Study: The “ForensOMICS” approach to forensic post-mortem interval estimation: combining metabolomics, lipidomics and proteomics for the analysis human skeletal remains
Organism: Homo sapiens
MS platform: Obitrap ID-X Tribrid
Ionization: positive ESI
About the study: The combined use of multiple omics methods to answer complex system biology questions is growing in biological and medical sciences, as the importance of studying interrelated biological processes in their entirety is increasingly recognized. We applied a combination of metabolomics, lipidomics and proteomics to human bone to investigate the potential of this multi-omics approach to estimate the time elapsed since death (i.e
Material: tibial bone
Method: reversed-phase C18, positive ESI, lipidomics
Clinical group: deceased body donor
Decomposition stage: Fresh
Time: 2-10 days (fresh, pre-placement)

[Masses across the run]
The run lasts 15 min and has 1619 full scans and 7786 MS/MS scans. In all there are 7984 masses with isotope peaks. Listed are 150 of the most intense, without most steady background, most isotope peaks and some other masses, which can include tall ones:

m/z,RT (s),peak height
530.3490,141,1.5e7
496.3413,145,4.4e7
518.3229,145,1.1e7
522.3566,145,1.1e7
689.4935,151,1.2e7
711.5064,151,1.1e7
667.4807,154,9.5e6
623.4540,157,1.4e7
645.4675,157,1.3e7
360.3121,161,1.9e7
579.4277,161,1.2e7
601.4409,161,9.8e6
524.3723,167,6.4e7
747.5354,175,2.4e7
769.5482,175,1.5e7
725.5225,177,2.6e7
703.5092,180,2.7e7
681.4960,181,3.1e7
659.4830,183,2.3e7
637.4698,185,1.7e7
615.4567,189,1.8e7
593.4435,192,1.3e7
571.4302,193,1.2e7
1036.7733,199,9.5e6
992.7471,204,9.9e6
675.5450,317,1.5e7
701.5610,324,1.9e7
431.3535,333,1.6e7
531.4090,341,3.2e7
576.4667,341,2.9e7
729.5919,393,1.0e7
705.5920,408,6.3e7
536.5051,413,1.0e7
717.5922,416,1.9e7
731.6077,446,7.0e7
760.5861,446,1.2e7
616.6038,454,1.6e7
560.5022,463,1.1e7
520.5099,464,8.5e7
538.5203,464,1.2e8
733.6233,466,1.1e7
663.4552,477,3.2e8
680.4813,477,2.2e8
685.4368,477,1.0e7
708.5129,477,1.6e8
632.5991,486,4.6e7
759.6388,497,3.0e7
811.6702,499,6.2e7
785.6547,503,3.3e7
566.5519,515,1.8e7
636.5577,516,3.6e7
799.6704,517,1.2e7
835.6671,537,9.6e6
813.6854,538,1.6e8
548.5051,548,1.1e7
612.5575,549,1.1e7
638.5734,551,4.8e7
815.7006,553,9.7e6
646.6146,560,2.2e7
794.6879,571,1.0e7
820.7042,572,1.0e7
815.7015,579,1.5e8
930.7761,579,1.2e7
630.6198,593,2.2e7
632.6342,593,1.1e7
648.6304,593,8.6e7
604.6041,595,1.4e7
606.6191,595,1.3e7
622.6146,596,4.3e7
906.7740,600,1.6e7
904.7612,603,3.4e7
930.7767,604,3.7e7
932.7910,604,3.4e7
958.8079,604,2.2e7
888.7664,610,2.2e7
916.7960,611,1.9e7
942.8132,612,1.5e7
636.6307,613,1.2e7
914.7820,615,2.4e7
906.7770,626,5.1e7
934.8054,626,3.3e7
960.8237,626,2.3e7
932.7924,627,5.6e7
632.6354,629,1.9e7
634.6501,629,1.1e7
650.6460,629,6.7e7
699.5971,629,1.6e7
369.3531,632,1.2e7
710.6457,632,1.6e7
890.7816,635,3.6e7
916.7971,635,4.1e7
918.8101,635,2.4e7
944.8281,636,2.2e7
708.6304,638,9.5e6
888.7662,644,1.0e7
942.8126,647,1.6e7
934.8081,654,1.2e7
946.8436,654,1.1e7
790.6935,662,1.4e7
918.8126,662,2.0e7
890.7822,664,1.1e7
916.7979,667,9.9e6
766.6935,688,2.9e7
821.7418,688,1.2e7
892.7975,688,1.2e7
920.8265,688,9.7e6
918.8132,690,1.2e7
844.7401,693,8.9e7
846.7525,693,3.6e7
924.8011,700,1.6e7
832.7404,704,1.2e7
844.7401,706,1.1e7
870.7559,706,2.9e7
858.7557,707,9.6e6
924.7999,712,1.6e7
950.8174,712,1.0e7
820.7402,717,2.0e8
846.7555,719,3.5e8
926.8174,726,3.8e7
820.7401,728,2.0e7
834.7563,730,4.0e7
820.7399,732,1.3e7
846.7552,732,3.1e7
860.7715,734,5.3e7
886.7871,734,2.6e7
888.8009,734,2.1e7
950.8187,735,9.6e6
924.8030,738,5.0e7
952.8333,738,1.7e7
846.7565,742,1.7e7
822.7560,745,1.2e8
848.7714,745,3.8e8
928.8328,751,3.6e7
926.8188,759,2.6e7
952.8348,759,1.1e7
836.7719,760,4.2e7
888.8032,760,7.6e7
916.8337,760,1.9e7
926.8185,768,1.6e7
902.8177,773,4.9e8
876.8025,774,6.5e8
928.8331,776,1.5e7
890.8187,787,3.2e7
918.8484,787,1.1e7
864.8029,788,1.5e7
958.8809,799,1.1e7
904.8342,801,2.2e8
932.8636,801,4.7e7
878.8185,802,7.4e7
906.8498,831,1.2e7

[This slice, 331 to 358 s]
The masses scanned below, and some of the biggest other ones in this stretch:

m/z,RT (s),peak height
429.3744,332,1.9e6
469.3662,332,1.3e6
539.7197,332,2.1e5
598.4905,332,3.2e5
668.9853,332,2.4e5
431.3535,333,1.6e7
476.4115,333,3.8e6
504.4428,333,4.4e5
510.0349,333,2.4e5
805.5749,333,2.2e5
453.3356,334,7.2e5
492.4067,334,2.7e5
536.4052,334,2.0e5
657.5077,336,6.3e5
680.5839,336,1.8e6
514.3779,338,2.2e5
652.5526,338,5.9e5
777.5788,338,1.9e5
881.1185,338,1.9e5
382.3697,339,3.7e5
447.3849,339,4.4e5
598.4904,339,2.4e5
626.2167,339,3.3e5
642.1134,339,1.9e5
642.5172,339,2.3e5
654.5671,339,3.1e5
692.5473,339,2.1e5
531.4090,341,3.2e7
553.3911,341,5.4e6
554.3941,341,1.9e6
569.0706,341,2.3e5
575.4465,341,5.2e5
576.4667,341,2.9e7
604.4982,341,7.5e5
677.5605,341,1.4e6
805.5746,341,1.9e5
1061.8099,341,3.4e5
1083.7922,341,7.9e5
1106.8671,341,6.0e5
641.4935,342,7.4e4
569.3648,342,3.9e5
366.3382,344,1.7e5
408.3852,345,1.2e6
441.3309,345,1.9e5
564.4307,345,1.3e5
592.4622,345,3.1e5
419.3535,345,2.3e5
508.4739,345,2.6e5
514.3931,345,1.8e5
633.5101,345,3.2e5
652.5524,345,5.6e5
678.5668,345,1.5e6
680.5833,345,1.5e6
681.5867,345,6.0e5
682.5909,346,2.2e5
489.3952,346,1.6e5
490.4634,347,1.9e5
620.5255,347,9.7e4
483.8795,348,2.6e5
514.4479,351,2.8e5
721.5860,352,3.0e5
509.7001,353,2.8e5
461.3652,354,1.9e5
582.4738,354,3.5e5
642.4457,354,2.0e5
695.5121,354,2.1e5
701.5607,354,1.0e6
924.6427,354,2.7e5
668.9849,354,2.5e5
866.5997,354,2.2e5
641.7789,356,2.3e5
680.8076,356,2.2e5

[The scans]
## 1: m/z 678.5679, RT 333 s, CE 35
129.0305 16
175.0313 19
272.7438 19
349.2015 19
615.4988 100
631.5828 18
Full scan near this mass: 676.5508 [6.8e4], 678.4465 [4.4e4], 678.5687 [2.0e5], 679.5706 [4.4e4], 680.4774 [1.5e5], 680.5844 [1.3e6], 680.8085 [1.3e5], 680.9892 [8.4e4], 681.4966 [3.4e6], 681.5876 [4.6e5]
Best ion formula, uncertain: C41H76NO6+.
Annotated peaks:
- 349.2015: C20H29O5+
- 615.4988: C39H67O5+

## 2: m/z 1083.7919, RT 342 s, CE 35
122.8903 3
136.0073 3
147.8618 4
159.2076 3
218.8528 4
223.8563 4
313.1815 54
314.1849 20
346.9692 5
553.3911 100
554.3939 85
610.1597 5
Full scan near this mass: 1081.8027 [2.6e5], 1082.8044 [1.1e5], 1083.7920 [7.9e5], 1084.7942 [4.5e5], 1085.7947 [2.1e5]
Composition C60H116NaO10S2+; not identified further. Another ion of the same compound would help confirm this. Much of the strong signal is not assigned to this ion.

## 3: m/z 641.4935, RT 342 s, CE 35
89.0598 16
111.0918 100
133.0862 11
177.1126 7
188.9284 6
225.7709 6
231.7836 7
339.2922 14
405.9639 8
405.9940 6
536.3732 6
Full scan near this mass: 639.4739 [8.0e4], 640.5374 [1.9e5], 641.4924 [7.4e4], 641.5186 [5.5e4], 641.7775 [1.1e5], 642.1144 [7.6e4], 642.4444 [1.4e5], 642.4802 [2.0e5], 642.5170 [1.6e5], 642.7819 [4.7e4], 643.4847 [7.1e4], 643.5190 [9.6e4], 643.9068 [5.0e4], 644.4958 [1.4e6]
Small ions: 111.0918 C6H11N2+, 89.0598 C4H9O2+. The spectrum may be mixed.

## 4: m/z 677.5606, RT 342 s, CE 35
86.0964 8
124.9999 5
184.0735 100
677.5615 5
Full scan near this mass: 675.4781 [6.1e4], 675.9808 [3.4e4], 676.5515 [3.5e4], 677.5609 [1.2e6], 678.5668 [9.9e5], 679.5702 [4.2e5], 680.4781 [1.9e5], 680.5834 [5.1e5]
Likely formula C37H77N2O6P ([M+H]+, ion C37H78N2O6P+). Likely class: Sphingolipids.
Annotated peaks:
- 86.0964: C5H12N+
- 124.9999: C2H6O4P+
- 184.0735: C5H15NO4P+
- 677.5615: C37H78N2O6P+ (precursor)

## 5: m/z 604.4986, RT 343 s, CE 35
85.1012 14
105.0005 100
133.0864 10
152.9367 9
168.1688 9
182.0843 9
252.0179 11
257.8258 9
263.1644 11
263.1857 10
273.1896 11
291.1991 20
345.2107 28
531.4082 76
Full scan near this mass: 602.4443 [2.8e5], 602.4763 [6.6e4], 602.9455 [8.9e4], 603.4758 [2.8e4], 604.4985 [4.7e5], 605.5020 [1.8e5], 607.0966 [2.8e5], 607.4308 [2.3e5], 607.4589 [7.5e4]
Small ions: 85.1012 C6H13+. Ranked ion formulas (unconfirmed): C34H70NO5S+ 0.25.

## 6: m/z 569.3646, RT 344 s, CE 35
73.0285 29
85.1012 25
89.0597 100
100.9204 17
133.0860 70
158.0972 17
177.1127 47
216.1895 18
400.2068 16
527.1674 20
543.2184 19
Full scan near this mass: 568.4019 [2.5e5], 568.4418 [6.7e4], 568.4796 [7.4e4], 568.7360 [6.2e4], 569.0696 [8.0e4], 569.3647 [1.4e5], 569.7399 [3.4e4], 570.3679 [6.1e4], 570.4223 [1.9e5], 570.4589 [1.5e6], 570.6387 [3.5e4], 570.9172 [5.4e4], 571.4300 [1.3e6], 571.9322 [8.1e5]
Tentatively CCCCCCCCCCCCOC(=O)CCSCCC(=O)OCCCCCCC(O)CCCCC or a related isomer (C30H58O5S, [M+K]+). Another ion of the same compound would help confirm this. The spectrum may be mixed.
Annotated peaks:
- 73.0285: C3H5O2+
- 85.1012: C6H13+

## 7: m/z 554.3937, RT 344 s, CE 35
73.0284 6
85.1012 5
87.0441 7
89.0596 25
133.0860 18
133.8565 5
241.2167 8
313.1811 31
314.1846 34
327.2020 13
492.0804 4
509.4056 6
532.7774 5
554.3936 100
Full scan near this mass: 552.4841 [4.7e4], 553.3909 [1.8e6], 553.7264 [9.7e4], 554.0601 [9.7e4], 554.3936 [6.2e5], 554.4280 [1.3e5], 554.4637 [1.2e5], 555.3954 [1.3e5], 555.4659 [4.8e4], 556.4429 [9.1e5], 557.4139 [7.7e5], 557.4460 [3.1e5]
Best ion formula, uncertain: C30H58NaO5S+. What was isolated is the M+1 isotope of that ion.

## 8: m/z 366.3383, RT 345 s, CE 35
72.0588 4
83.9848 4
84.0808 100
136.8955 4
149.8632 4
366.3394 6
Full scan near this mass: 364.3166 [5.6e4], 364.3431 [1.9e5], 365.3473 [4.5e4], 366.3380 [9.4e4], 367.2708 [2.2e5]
Small ions: 84.0808 C5H10N+. Ranked ion formulas (unconfirmed): C23H44NO2+ 0.18.

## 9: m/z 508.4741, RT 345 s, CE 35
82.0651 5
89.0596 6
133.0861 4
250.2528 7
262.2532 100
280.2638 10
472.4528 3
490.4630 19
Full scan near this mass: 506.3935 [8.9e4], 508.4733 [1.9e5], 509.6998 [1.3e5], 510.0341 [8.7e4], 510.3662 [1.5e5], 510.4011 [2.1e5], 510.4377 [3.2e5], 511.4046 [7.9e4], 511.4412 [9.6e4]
Composition C32H62NO3+; not identified further.
Annotated peaks:
- 82.0651: C5H8N+
- 250.2528: C17H32N+
- 262.2532: C18H32N+
- 280.2638: C18H34NO+
- 490.4630: C32H60NO2+

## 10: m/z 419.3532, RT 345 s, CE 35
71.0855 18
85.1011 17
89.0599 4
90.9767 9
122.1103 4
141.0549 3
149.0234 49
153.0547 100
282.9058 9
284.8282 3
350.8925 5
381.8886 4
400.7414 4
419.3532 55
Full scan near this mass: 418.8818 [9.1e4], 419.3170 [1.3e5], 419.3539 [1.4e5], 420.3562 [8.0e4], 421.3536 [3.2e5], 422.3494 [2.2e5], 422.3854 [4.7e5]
Best ion formula, uncertain: C27H47O3+. The call may need more than this one scan. The spectrum may be mixed.
Annotated peaks:
- 71.0855: C5H11+
- 85.1011: C6H13+
- 153.0547: C8H9O3+
- 419.3532: C27H47O3+ (precursor)
Ranked candidates for C27H46O3 [M+H]+:
- 7alpha,25-dihydroxycholesterol, CC(CCCC(C)(C)O)C1CCC2C3C(O)C=C4CC(O)CCC4(C)C3CCC12C 9%
- cholestan-6-oxo-3,5-diol (LMST01010126), CC(C)CCCC(C)C1CCC2C3CC(=O)C4(O)CC(O)CCC4(C)C3CCC12C 8%
- CC(C)CCCC(C)C1CCC2C3C=CC4(OO)CC(O)CCC4(C)C3CCC12C 4%
- cholest-5-ene-3beta,7alpha,26-triol, CC(CO)CCCC(C)C1CCC2C3C(O)C=C4CC(O)CCC4(C)C3CCC12C 4%
- CC(C)CCCC(C)C1CCC2C3C(O)C=C4CC(O)C(O)CC4(C)C3CCC12C 3%
- none of these 72%

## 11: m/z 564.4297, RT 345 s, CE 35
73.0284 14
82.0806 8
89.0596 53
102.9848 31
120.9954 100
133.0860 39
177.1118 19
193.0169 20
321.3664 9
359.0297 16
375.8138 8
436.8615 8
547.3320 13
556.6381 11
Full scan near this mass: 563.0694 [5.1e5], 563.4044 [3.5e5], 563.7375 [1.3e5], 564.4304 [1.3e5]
Tentatively Propanoic acid, 3,3'-sulfonylbis-, didodecyl ester, CCCCCCCCCCCCOC(=O)CCS(=O)(=O)CCC(=O)OCCCCCCCCCCCC or a related isomer (C30H58O6S, [M+NH4]+). Likely class: Carboxylic acids and derivatives.
Annotated peaks:
- 73.0284: C3H5O2+
- 102.9848: C3H3O2S+
- 120.9954: C3H5O3S+
- 193.0169: C6H9O5S+

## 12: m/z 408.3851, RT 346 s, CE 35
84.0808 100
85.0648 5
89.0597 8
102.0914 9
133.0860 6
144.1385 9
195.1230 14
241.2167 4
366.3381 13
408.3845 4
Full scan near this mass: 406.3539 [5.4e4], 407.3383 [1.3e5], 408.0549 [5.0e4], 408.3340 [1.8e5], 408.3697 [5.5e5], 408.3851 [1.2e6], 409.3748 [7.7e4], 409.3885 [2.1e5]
Losses from the precursor: C3H6 to 366.3381. Ranked ion formulas (unconfirmed): C26H50NO2+ 0.51. If C26H50NO2+: peaks explained: 366.3381 C23H44NO2+, 241.2167 C15H29O2+, 144.1385 C8H18NO+, 102.0914 C5H12NO+, 85.0648 C5H9O+, 84.0808 C5H10N+.

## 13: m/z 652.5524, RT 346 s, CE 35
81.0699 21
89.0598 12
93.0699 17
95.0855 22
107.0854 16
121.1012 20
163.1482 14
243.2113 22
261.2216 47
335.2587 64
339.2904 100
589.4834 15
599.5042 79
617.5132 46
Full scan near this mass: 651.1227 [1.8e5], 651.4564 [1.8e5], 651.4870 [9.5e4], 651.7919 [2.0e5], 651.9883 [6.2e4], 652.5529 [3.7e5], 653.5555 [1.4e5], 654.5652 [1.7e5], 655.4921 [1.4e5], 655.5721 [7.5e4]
Best ion formula, uncertain: C39H74NO6+.
Annotated peaks:
- 81.0699: C6H9+
- 93.0699: C7H9+
- 95.0855: C7H11+
- 107.0854: C8H11+
- 121.1012: C9H13+
- 163.1482: C12H19+
- 243.2113: C18H27+
- 261.2216: C18H29O+
- 335.2587: C21H35O3+
- 339.2904: C21H39O3+
- 589.4834: C37H65O5+
- 599.5042: C39H67O4+
- 617.5132: C39H69O5+

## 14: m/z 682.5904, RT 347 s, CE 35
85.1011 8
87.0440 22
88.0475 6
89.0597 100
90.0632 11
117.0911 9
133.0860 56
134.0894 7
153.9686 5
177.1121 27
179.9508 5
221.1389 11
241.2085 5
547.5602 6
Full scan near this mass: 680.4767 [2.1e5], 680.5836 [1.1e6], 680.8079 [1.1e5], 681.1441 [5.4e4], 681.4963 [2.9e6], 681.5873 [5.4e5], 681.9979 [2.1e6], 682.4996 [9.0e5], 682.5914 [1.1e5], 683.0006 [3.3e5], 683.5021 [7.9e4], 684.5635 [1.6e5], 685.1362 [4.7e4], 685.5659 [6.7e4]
Best ion formula, uncertain: C41H78NO6+. The spectrum may be mixed.

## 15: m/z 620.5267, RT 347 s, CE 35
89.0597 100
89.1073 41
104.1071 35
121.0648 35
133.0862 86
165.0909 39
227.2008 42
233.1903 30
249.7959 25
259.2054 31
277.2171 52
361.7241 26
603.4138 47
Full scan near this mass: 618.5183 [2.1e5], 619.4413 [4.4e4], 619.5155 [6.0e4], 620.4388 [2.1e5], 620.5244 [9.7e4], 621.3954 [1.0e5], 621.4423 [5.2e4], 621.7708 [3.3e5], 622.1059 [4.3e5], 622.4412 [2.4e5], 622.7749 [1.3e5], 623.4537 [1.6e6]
Best ion formula, uncertain: C38H70NO5+. Another ion of the same compound would help confirm this. The spectrum may be mixed.
Annotated peaks:
- 104.1071: C5H14NO+
- 121.0648: C8H9O+
- 165.0909: C10H13O2+
- 227.2008: C14H27O2+
- 233.1903: C16H25O+
- 259.2054: C18H27O+
- 277.2171: C18H29O2+

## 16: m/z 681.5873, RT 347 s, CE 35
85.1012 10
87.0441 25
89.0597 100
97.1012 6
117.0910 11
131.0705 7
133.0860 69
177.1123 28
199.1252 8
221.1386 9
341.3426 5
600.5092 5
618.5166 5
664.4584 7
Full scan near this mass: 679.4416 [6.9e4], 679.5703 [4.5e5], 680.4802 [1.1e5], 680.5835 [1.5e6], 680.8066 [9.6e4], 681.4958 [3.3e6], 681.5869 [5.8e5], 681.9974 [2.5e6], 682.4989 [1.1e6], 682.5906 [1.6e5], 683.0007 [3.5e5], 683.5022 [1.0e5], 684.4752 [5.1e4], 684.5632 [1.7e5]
Best ion formula, uncertain: C41H78NO6+. The spectrum may be mixed.

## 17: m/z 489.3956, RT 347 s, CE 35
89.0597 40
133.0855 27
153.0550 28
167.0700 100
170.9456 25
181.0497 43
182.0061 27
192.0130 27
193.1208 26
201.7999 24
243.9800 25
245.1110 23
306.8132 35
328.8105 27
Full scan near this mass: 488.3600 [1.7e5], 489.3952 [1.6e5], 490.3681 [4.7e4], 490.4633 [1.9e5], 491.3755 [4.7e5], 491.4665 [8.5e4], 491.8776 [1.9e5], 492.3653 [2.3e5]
Small ions: 153.0550 C8H9O3+, 89.0597 C4H9O2+.

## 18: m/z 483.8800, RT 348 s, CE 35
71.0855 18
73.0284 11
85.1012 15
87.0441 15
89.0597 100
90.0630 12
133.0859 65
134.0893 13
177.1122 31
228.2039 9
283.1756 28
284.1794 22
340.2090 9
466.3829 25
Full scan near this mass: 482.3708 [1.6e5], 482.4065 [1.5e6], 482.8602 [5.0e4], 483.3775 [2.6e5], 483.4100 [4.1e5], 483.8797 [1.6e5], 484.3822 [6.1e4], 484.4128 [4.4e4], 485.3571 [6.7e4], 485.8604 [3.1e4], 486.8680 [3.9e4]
Small ions: 89.0597 C4H9O2+, 87.0441 C4H7O2+, 85.1012 C6H13+, 73.0284 C3H5O2+, 71.0855 C5H11+. The spectrum may be mixed.

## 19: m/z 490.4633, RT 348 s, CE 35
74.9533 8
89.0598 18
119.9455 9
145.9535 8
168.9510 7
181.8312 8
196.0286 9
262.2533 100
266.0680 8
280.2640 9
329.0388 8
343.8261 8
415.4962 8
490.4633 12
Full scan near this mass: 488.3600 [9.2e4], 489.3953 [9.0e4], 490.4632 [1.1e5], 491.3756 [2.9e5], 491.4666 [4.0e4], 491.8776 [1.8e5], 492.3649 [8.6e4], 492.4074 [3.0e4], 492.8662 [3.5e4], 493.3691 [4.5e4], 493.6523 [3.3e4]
Best ion formula, uncertain: C32H60NO2+.
Annotated peaks:
- 262.2533: C18H32N+
- 280.2640: C18H34NO+
- 490.4633: C32H60NO2+ (precursor)

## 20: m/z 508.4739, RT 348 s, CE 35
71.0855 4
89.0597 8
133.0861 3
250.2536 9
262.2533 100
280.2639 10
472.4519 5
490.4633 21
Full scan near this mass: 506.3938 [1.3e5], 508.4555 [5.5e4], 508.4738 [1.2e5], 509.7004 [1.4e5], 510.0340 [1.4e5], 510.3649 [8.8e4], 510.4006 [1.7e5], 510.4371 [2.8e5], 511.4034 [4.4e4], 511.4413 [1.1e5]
A weak lead: Cer 32:2;O2, C32H61NO3, [M+H]+.
Annotated peaks:
- 71.0855: C5H11+
- 250.2536: C17H32N+
- 262.2533: C18H32N+
- 280.2639: C18H34NO+
- 472.4519: C32H58NO+
- 490.4633: C32H60NO2+

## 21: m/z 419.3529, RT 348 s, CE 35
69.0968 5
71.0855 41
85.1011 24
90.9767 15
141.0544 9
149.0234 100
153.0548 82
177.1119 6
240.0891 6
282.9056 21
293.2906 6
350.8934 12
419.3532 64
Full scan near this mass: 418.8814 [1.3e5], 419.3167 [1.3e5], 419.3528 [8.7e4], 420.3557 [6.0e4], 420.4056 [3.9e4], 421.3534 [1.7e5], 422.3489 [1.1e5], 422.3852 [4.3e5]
Small ions: 153.0548 C8H9O3+, 141.0544 C7H9O3+, 85.1011 C6H13+, 71.0855 C5H11+. The spectrum may be mixed.

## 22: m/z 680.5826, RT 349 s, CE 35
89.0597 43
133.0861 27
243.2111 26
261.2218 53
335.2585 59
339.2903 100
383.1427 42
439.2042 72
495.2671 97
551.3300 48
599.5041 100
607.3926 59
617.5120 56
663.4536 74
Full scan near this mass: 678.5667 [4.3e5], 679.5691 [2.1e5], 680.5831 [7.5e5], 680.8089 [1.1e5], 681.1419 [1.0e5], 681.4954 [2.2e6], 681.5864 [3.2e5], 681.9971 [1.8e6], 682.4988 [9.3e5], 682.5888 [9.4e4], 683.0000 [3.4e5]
Likely formula C41H74O6 ([M+NH4]+, ion C41H78NO6+).
Annotated peaks:
- 243.2111: C18H27+
- 261.2218: C18H29O+
- 335.2585: C21H35O3+
- 339.2903: C21H39O3+
- 599.5041: C39H67O4+
- 617.5120: C39H69O5+

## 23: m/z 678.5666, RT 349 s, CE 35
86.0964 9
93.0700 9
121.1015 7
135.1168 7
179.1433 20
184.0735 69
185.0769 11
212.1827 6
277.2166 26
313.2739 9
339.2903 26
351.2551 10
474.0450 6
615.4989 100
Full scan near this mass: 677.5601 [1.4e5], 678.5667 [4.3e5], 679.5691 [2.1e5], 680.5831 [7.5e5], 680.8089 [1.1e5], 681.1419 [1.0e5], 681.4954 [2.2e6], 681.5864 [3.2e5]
Small ions: 135.1168 C10H15+, 121.1015 C9H13+, 93.0700 C7H9+, 86.0964 C5H12N+.

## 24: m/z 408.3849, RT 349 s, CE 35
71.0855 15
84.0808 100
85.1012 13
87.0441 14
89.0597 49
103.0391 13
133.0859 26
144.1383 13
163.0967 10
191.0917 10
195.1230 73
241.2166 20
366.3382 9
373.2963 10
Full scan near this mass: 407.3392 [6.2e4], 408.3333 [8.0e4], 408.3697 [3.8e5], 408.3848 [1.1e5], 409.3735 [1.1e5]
Small ions: 163.0967 C7H15O4+, 144.1383 C8H18NO+, 103.0391 C4H7O3+, 89.0597 C4H9O2+, 87.0441 C4H7O2+, 85.1012 C6H13+, 84.0808 C5H10N+, 71.0855 C5H11+. The spectrum may be mixed.

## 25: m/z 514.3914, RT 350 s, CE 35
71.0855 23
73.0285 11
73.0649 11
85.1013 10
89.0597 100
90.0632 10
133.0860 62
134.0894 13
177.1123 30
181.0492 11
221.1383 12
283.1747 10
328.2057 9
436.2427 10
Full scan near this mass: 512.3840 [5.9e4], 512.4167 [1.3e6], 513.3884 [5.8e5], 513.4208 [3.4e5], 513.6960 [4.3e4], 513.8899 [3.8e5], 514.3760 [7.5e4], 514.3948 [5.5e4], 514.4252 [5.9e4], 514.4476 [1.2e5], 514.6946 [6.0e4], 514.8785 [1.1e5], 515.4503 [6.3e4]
Small ions: 89.0597 C4H9O2+, 85.1013 C6H13+, 73.0649 C4H9O+, 73.0285 C3H5O2+, 71.0855 C5H11+. The spectrum may be mixed.

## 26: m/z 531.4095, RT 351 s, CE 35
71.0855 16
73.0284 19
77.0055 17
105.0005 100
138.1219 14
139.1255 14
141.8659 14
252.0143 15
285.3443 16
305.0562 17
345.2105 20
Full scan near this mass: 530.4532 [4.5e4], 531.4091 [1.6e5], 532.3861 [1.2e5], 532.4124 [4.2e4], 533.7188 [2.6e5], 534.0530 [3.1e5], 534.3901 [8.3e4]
Appears at about the same time as scan 6, and together they fit one molecule, C30H58O5S, as [M+K]+ there and [M+H]+ here. So this ion is probably C30H59O5S+.
Annotated peaks:
- 71.0855: C5H11+
- 73.0284: C3H5O2+
- 77.0055: C2H5OS+
- 105.0005: C3H5O2S+
- 345.2105: C18H33O4S+

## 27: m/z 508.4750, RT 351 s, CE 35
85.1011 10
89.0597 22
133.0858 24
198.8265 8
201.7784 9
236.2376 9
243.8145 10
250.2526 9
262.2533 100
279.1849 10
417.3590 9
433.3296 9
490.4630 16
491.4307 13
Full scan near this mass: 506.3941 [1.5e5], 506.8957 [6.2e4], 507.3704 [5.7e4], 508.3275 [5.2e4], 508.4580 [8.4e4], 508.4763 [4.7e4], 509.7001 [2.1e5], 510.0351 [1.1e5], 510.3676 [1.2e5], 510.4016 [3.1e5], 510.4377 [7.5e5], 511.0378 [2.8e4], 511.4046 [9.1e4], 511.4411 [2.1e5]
A weak lead: Cer 32:2;O2, C32H61NO3, [M+H]+. The spectrum may be mixed.
Annotated peaks:
- 85.1011: C6H13+
- 236.2376: C16H30N+
- 250.2526: C17H32N+
- 262.2533: C18H32N+
- 490.4630: C32H60NO2+

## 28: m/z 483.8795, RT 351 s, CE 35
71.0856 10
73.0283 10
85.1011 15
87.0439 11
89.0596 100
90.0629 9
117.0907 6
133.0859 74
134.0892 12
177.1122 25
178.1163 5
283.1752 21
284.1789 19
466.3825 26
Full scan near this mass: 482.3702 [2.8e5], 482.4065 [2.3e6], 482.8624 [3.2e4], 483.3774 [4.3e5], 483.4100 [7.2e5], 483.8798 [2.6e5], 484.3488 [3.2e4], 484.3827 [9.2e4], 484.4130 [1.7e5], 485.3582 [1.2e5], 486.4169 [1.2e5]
Small ions: 117.0907 C6H13O2+, 89.0596 C4H9O2+, 87.0439 C4H7O2+, 85.1011 C6H13+, 73.0283 C3H5O2+, 71.0856 C5H11+. The spectrum may be mixed.

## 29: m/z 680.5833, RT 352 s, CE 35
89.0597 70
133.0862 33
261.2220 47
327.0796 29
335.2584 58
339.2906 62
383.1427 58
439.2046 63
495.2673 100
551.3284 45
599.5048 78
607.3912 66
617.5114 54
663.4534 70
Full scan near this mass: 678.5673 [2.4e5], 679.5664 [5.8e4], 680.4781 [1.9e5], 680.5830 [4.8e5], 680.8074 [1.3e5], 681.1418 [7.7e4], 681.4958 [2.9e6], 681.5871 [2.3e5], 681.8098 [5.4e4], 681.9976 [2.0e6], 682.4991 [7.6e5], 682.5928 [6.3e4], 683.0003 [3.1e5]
Best ion formula, uncertain: C41H78NO6+.

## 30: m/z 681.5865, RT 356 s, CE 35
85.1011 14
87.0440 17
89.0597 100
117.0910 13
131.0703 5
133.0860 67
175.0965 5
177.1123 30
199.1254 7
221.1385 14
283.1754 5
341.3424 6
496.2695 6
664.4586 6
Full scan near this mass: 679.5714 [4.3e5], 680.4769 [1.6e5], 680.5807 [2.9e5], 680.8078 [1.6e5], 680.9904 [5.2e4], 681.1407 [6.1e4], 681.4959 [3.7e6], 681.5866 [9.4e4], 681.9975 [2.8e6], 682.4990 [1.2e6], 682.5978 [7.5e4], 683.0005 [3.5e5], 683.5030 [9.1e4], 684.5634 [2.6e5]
Best ion formula, uncertain: C41H78NO6+. The spectrum may be mixed.

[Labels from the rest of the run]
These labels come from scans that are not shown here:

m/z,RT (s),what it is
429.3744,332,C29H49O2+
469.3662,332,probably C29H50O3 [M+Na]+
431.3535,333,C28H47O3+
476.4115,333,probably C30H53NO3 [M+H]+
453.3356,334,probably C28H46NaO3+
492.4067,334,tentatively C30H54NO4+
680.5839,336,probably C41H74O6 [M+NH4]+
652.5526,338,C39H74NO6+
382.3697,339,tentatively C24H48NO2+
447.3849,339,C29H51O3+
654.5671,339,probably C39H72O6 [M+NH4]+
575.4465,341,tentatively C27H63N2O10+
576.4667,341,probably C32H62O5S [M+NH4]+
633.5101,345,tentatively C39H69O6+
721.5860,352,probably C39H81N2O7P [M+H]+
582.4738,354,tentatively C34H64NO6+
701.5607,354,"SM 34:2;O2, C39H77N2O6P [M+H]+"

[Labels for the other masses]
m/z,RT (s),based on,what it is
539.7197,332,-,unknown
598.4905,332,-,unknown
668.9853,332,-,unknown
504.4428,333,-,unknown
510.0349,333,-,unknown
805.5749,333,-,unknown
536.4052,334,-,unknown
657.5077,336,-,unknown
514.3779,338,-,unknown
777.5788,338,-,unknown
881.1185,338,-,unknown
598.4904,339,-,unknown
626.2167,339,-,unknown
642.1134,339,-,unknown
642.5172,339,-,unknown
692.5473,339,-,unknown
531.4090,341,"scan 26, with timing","probably [M+H]+ of the molecule that gives 569.3648 (tentatively CCCCCCCCCCCCOC(=O)CCSCCC(=O)OCCCCCCC(O)CCCCC or an isomer), usually a lab contaminant"
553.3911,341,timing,"probably [M+Na]+ of the molecule that gives 569.3648 (tentatively CCCCCCCCCCCCOC(=O)CCSCCC(=O)OCCCCCCC(O)CCCCC or an isomer), usually a lab contaminant"
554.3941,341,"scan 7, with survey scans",probably an isotope peak of 553.3911
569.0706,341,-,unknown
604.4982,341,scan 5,unknown
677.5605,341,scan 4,probably C37H77N2O6P [M+H]+
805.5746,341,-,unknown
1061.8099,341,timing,"probably [2M+H]+ of the molecule that gives 569.3648 (tentatively CCCCCCCCCCCCOC(=O)CCSCCC(=O)OCCCCCCC(O)CCCCC or an isomer), usually a lab contaminant"
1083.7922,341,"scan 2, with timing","probably [2M+Na]+ of the molecule that gives 569.3648 (tentatively CCCCCCCCCCCCOC(=O)CCSCCC(=O)OCCCCCCC(O)CCCCC or an isomer), usually a lab contaminant"
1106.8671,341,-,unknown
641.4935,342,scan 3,unknown
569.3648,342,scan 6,"tentatively CCCCCCCCCCCCOC(=O)CCSCCC(=O)OCCCCCCC(O)CCCCC or an isomer, C30H58O5S [M+K]+ (the spectrum may be mixed), usually a lab contaminant"
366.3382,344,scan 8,unknown
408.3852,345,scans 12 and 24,unknown
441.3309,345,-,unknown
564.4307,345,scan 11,"tentatively Propanoic acid, 3,3'-sulfonylbis-, didodecyl ester or an isomer, C30H58O6S [M+NH4]+, usually a lab contaminant"
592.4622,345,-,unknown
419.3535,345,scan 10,tentatively C27H47O3+ (the spectrum may be mixed)
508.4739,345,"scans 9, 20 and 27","tentatively Cer 32:2;O2, C32H61NO3 [M+H]+"
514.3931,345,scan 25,unknown
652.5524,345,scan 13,tentatively C39H74NO6+
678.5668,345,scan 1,tentatively C41H76NO6+
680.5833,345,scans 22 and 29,probably C41H74O6 [M+NH4]+
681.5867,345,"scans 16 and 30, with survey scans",probably an isotope peak of 680.5833
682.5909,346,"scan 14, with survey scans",probably an isotope peak of 680.5833
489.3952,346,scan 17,unknown
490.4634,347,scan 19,tentatively C32H60NO2+
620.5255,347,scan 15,tentatively C38H70NO5+ (the spectrum may be mixed)
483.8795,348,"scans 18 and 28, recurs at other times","unknown (perhaps background, or a peak's tail)"
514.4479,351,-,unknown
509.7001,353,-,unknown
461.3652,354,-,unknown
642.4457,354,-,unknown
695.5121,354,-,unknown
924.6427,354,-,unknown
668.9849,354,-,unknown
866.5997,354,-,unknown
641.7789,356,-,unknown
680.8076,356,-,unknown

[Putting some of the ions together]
- At 342 s, 5 masses probably come from one molecule, tentatively CCCCCCCCCCCCOC(=O)CCSCCC(=O)OCCCCCCC(O)CCCCC or an isomer (C30H58O5S), usually a lab contaminant: 569.3648 [M+K]+, 531.4090 [M+H]+, 553.3911 [M+Na]+, 1061.8099 [2M+H]+ and 1083.7922 [2M+Na]+.